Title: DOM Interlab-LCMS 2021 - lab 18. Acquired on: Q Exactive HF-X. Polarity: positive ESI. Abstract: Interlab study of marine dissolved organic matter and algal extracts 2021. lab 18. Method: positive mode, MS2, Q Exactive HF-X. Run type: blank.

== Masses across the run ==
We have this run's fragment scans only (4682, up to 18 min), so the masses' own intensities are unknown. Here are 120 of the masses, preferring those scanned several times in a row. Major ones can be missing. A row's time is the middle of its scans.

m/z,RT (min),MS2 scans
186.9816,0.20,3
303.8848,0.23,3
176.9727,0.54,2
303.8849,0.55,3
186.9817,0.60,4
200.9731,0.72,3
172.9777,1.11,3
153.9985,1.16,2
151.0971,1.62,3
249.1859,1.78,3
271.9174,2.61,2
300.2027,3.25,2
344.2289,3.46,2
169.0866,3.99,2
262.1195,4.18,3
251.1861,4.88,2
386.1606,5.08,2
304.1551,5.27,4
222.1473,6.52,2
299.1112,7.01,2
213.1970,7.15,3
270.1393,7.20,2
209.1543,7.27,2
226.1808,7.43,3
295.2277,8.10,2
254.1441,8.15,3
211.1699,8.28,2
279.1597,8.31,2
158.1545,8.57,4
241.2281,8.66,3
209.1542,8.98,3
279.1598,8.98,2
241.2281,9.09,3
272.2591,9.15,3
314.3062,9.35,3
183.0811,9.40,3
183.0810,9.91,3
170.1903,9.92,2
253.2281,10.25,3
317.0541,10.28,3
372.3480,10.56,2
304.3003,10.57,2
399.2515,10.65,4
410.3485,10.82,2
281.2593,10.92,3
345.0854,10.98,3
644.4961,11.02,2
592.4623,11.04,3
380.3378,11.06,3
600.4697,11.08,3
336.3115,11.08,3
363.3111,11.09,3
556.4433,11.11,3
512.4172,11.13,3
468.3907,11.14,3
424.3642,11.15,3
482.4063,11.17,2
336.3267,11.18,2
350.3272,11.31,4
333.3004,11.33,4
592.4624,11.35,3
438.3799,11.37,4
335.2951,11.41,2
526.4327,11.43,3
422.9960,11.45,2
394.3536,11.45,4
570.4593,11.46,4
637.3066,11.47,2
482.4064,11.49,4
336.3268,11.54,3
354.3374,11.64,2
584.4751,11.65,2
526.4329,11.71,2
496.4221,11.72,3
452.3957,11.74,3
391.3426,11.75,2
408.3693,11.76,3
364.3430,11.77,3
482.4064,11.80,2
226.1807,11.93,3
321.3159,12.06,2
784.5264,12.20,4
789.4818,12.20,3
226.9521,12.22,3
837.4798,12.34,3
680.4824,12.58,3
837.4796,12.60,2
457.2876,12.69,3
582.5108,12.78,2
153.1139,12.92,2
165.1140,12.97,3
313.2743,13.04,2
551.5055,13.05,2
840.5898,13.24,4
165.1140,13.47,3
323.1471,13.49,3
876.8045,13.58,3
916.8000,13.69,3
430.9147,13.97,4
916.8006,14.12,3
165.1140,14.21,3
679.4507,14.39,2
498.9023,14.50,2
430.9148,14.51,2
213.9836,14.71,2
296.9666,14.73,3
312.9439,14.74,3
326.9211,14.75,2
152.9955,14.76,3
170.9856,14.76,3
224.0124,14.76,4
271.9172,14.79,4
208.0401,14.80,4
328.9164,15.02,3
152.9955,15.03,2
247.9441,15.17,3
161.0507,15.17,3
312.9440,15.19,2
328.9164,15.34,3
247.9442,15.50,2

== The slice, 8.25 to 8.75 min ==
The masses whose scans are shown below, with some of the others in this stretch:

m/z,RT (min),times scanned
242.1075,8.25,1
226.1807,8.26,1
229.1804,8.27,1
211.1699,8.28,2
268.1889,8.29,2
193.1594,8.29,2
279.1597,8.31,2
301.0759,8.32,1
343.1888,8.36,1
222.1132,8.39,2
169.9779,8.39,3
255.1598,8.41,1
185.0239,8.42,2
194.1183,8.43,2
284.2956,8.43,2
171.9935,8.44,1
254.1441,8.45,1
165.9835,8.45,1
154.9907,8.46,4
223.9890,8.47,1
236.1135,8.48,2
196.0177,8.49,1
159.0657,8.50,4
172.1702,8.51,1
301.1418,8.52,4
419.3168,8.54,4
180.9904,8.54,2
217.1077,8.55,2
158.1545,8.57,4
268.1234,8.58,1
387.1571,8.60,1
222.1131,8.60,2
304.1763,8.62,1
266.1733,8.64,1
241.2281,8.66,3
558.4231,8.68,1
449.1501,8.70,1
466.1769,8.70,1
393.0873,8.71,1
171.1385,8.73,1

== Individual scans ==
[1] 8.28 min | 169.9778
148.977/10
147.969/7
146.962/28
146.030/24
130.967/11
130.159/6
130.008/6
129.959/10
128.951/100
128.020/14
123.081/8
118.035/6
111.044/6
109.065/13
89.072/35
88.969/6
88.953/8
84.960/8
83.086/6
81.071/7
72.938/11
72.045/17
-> Likely iron adduct ion: FeC4H6N2O2+.

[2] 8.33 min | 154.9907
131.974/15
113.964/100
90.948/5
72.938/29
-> Reads as inorganic or metal-containing ion.

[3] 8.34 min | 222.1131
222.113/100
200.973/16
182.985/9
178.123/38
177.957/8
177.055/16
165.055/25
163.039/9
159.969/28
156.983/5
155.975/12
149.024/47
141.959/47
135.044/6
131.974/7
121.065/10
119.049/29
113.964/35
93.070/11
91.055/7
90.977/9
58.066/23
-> The ion is C12H16NO3+.
Assigned peaks:
58.066 = C3H8N+
91.055 = C7H7+
93.070 = C7H9+
119.049 = C8H7O+
121.065 = C8H9O+
135.044 = C8H7O2+ loss of C4H9NO
149.024 = C8H5O3+ loss of C4H11N
163.039 = C9H7O3+ loss of C3H9N
165.055 = C9H9O3+ loss of C3H7N
177.055 = C10H9O3+ loss of C2H7N
178.123 = C11H16NO+ loss of CO2
222.113 = C12H16NO3+ precursor
Ranked candidates for C12H16NO3 [M]+:
C[N+](C)(C)CC(=O)c1ccc(C(=O)O)cc1 (in silico) (0.10)
[2-(1,3-benzodioxol-5-yl)-2-oxoethyl]-trimethylazanium, C[N+](C)(C)CC(=O)c1ccc2c(c1)OCO2 (0.03)
none of these (0.87)

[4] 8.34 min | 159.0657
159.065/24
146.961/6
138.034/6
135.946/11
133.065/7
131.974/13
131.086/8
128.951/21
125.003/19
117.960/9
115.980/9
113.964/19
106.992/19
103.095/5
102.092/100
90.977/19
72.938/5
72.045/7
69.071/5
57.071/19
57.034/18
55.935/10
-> The ion is C7H11O4+. Possibly formed in the source.

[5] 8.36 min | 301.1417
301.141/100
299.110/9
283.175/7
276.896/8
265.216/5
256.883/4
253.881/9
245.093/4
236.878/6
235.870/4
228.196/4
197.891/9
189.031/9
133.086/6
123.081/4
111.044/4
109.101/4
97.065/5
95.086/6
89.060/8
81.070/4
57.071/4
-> The ion is C16H22NaO4+. This ion alone may not settle the call.

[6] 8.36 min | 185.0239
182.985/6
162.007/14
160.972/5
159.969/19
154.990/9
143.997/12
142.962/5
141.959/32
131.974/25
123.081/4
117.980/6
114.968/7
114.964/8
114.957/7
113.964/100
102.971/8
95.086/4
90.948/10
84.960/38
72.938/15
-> Reads as inorganic or metal-containing ion.

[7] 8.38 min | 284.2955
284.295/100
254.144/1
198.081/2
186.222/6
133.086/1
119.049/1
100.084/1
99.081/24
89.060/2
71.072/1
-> Likely formula C18H37NO ([M+H]+, ion C18H38NO+). A better scan would help confirm this.
Assigned peaks:
99.081 = C6H11O+
186.222 = C12H28N+ loss of C6H10O
284.295 = C18H38NO+ precursor

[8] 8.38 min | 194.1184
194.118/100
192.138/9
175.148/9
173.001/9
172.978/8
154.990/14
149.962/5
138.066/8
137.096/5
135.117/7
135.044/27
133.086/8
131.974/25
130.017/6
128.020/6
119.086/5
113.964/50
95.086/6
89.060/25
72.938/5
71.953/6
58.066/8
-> Likely formula C11H15NO2 ([M+H]+, ion C11H16NO2+).

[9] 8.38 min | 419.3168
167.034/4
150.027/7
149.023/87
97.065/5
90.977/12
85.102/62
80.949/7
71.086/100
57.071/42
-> Likely formula C26H42O4 ([M+H]+, ion C26H43O4+). Likely class: Benzene and substituted derivatives.
Assigned peaks:
57.071 = C4H9+
71.086 = C5H11+
85.102 = C6H13+
97.065 = C6H9O+
149.023 = C8H5O3+
167.034 = C8H7O4+

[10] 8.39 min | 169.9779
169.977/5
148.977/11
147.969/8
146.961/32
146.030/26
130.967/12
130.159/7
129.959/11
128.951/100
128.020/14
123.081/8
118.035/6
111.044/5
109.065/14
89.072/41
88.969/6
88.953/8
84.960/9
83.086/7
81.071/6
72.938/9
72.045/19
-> Likely iron adduct ion: FeC4H6N2O2+.

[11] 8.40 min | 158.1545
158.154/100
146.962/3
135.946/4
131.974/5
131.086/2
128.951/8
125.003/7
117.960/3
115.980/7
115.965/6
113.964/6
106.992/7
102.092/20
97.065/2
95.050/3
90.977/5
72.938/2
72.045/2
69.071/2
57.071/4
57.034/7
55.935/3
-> The ion is C9H20NO+.

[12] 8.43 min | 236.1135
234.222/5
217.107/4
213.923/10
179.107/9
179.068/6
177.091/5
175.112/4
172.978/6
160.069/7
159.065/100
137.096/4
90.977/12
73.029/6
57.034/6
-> Tentatively triacetin, CC(=O)OCC(COC(C)=O)OC(C)=O or a related isomer (C9H14O6, [M+NH4]+).
Assigned peaks:
57.034 = C3H5O+
73.029 = C3H5O2+
159.065 = C7H11O4+ loss of C2H7NO2
Ranked candidates for C9H14O6 [M+NH4]+:
triacetin, CC(=O)OCC(COC(C)=O)OC(C)=O (0.43)
none of these (0.57)

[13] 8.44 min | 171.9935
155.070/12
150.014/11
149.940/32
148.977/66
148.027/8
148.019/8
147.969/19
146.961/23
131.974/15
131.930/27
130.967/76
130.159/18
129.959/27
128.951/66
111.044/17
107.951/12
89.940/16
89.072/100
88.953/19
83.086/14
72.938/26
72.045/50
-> Likely iron adduct ion: FeC4H8N2O2+.

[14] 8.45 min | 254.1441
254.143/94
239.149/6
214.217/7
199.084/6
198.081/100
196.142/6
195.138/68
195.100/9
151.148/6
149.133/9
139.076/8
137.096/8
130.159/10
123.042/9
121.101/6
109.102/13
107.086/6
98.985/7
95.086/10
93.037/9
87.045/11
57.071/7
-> Best structure, with high confidence: Irgarol, CSc1nc(NC2CC2)nc(NC(C)(C)C)n1 (C11H19N5S, [M+H]+).
Assigned peaks:
57.071 = C4H9+ (*C(C)(C)C)
95.086 = C7H11+
107.086 = C8H11+
109.102 = C8H13+
198.081 = C7H12N5S+ (*Nc1nc(NC2CC2)nc(SC)n1)
254.143 = C11H20N5S+ precursor
Ranked candidates for C11H19N5S [M+H]+:
Irgarol, CSc1nc(NC2CC2)nc(NC(C)(C)C)n1 (1.00)
none of these (0.00)

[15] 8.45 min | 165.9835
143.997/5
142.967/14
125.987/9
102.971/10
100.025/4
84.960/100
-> Reads as inorganic or metal-containing ion.

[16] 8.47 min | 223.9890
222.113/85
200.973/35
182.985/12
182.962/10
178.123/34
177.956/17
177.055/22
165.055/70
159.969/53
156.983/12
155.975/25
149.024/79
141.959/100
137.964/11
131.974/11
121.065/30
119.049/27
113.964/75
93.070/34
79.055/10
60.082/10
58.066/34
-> No annotation.

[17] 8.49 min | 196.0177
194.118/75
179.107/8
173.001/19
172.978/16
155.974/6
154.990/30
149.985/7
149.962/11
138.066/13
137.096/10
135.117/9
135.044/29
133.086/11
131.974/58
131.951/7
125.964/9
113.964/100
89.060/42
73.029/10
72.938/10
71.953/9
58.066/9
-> Likely iron adduct ion: FeC6H10N3O+.

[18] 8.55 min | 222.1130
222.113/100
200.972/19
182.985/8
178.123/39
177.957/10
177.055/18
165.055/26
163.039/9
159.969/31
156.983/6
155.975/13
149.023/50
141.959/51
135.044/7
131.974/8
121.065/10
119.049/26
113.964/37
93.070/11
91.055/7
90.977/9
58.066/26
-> The ion is C12H16NO3+.
Assigned peaks:
58.066 = C3H8N+
91.055 = C7H7+
93.070 = C7H9+
119.049 = C8H7O+
121.065 = C8H9O+
135.044 = C8H7O2+ loss of C4H9NO
149.023 = C8H5O3+ loss of C4H11N
163.039 = C9H7O3+ loss of C3H9N
165.055 = C9H9O3+ loss of C3H7N
177.055 = C10H9O3+ loss of C2H7N
178.123 = C11H16NO+ loss of CO2
222.113 = C12H16NO3+ precursor
Ranked candidates for C12H16NO3 [M]+:
C[N+](C)(C)CC(=O)c1ccc(C(=O)O)cc1 (in silico) (0.10)
[2-(1,3-benzodioxol-5-yl)-2-oxoethyl]-trimethylazanium, C[N+](C)(C)CC(=O)c1ccc2c(c1)OCO2 (0.03)
none of these (0.87)

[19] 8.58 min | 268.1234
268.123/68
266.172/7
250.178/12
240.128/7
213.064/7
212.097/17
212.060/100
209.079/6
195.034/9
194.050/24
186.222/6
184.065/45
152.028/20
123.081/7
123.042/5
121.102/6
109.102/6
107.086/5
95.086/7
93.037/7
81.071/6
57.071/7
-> Best ion formula, uncertain: C11H18N5OS+.
Assigned peaks:
57.071 = C4H9+
81.071 = C6H9+
93.037 = C3H9OS+
95.086 = C7H11+
107.086 = C8H11+
109.102 = C8H13+
123.081 = C8H11O+
152.028 = C6H6N3S+
184.065 = C6H10N5S+ loss of C5H8O
194.050 = C7H8N5S+ loss of C4H10O
195.034 = C7H7N4OS+ loss of C4H11N
212.060 = C7H10N5OS+ loss of C4H8
212.097 = C8H14N5S+ loss of C3H4O
240.128 = C10H18N5S+ loss of CO
268.123 = C11H18N5OS+ precursor

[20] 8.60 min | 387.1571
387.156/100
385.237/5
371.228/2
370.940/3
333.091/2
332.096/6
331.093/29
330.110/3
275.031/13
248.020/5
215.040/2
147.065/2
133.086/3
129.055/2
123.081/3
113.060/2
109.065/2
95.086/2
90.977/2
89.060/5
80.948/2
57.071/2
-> Ranked ion formulas (unconfirmed): C20H23N2O6+ 0.08. Fragments with one fitting formula: 133.086 C6H13O3+, 129.055 C6H9O3+, 123.081 C8H11O+, 113.060 C6H9O2+, 109.065 C7H9O+, 95.086 C7H11+, 89.060 C4H9O2+, 57.071 C4H9+.

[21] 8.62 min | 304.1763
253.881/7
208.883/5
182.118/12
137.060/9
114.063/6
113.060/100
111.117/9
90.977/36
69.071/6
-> Best ion formula, uncertain: C14H26NO6+. Likely class: Carboxylic acids and derivatives.
Assigned peaks:
69.071 = C5H9+
111.117 = C8H15+
113.060 = C6H9O2+
137.060 = C8H9O2+
182.118 = C10H16NO2+

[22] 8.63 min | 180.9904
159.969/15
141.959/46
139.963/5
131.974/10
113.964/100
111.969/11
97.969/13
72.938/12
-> Reads as inorganic or metal-containing ion.

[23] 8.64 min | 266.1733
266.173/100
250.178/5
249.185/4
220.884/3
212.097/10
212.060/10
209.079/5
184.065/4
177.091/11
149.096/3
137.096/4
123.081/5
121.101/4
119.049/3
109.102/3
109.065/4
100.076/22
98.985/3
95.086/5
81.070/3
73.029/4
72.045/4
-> Fragments with one fitting formula: 123.081 C8H11O+, 109.102 C8H13+, 100.076 C5H10NO+, 95.086 C7H11+, 81.070 C6H9+, 73.029 C3H5O2+, 72.045 C3H6NO+.

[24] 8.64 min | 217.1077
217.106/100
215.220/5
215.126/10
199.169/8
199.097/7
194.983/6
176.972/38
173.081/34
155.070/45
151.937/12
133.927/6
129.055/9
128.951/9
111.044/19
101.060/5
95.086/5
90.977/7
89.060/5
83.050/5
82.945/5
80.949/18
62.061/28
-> Precursor loses H2O to 199.097. Fragments with one fitting formula: 129.055 C6H9O3+, 111.044 C6H7O2+, 101.060 C5H9O2+, 95.086 C7H11+, 89.060 C4H9O2+, 83.050 C5H7O+, 62.061 C2H8NO+.

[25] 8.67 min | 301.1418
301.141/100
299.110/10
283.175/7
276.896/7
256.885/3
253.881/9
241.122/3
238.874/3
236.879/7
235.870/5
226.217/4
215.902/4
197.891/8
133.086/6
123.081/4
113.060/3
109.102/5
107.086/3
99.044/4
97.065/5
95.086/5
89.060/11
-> The ion is C16H22NaO4+. This ion alone may not settle the call.
Assigned peaks:
95.086 = C7H11+
97.065 = C6H9O+
99.044 = C5H7O2+
107.086 = C8H11+
109.102 = C8H13+
113.060 = C6H9O2+
123.081 = C8H11O+
301.141 = C16H22NaO4+ precursor

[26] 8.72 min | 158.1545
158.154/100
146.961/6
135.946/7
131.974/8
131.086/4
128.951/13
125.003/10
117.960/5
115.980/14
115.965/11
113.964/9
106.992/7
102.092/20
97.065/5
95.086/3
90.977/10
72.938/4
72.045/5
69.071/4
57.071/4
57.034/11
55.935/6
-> Best ion formula, uncertain: C9H20NO+.

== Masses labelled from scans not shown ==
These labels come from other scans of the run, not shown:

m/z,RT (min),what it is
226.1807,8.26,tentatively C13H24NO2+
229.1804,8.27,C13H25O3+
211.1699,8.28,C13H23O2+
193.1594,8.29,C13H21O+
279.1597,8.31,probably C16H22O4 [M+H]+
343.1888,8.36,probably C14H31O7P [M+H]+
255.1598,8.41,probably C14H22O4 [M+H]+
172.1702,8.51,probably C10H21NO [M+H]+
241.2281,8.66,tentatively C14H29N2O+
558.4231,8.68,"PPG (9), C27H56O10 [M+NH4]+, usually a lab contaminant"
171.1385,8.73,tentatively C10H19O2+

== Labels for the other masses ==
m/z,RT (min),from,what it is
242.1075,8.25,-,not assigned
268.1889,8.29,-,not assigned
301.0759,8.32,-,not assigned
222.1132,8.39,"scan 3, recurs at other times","C12H16NO3+ (perhaps background, or a peak's tail)"
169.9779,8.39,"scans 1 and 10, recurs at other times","probably an iron adduct ion (perhaps background, or a peak's tail)"
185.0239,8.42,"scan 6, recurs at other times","probably an inorganic or metal-containing ion (perhaps background, or a peak's tail)"
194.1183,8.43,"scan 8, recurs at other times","probably C11H15NO2 [M+H]+ (perhaps background, or a peak's tail)"
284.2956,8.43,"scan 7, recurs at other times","probably C18H37NO [M+H]+ (perhaps background, or a peak's tail)"
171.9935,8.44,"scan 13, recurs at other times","probably an iron adduct ion (perhaps background, or a peak's tail)"
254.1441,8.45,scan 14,"Irgarol, C11H19N5S [M+H]+"
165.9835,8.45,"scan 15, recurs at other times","probably an inorganic or metal-containing ion (perhaps background, or a peak's tail)"
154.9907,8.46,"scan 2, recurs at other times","probably an inorganic or metal-containing ion (perhaps background, or a peak's tail)"
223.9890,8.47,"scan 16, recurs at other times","not assigned (perhaps background, or a peak's tail)"
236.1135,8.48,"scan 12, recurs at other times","tentatively triacetin or an isomer, C9H14O6 [M+NH4]+ (perhaps background, or a peak's tail)"
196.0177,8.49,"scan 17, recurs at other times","probably an iron adduct ion (perhaps background, or a peak's tail)"
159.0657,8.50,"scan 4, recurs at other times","probably C7H11O4+ (perhaps background, or a peak's tail)"
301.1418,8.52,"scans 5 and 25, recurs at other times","probably C16H22NaO4+ (perhaps background, or a peak's tail)"
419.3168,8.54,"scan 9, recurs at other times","probably C26H42O4 [M+H]+ (perhaps background, or a peak's tail)"
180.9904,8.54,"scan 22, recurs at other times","probably an inorganic or metal-containing ion (perhaps background, or a peak's tail)"
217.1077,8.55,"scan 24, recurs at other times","not assigned (perhaps background, or a peak's tail)"
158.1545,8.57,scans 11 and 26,probably C9H20NO+
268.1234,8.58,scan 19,tentatively C11H18N5OS+
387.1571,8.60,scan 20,not assigned
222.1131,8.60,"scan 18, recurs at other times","C12H16NO3+ (perhaps background, or a peak's tail)"
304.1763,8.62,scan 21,tentatively C14H26NO6+
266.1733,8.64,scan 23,not assigned
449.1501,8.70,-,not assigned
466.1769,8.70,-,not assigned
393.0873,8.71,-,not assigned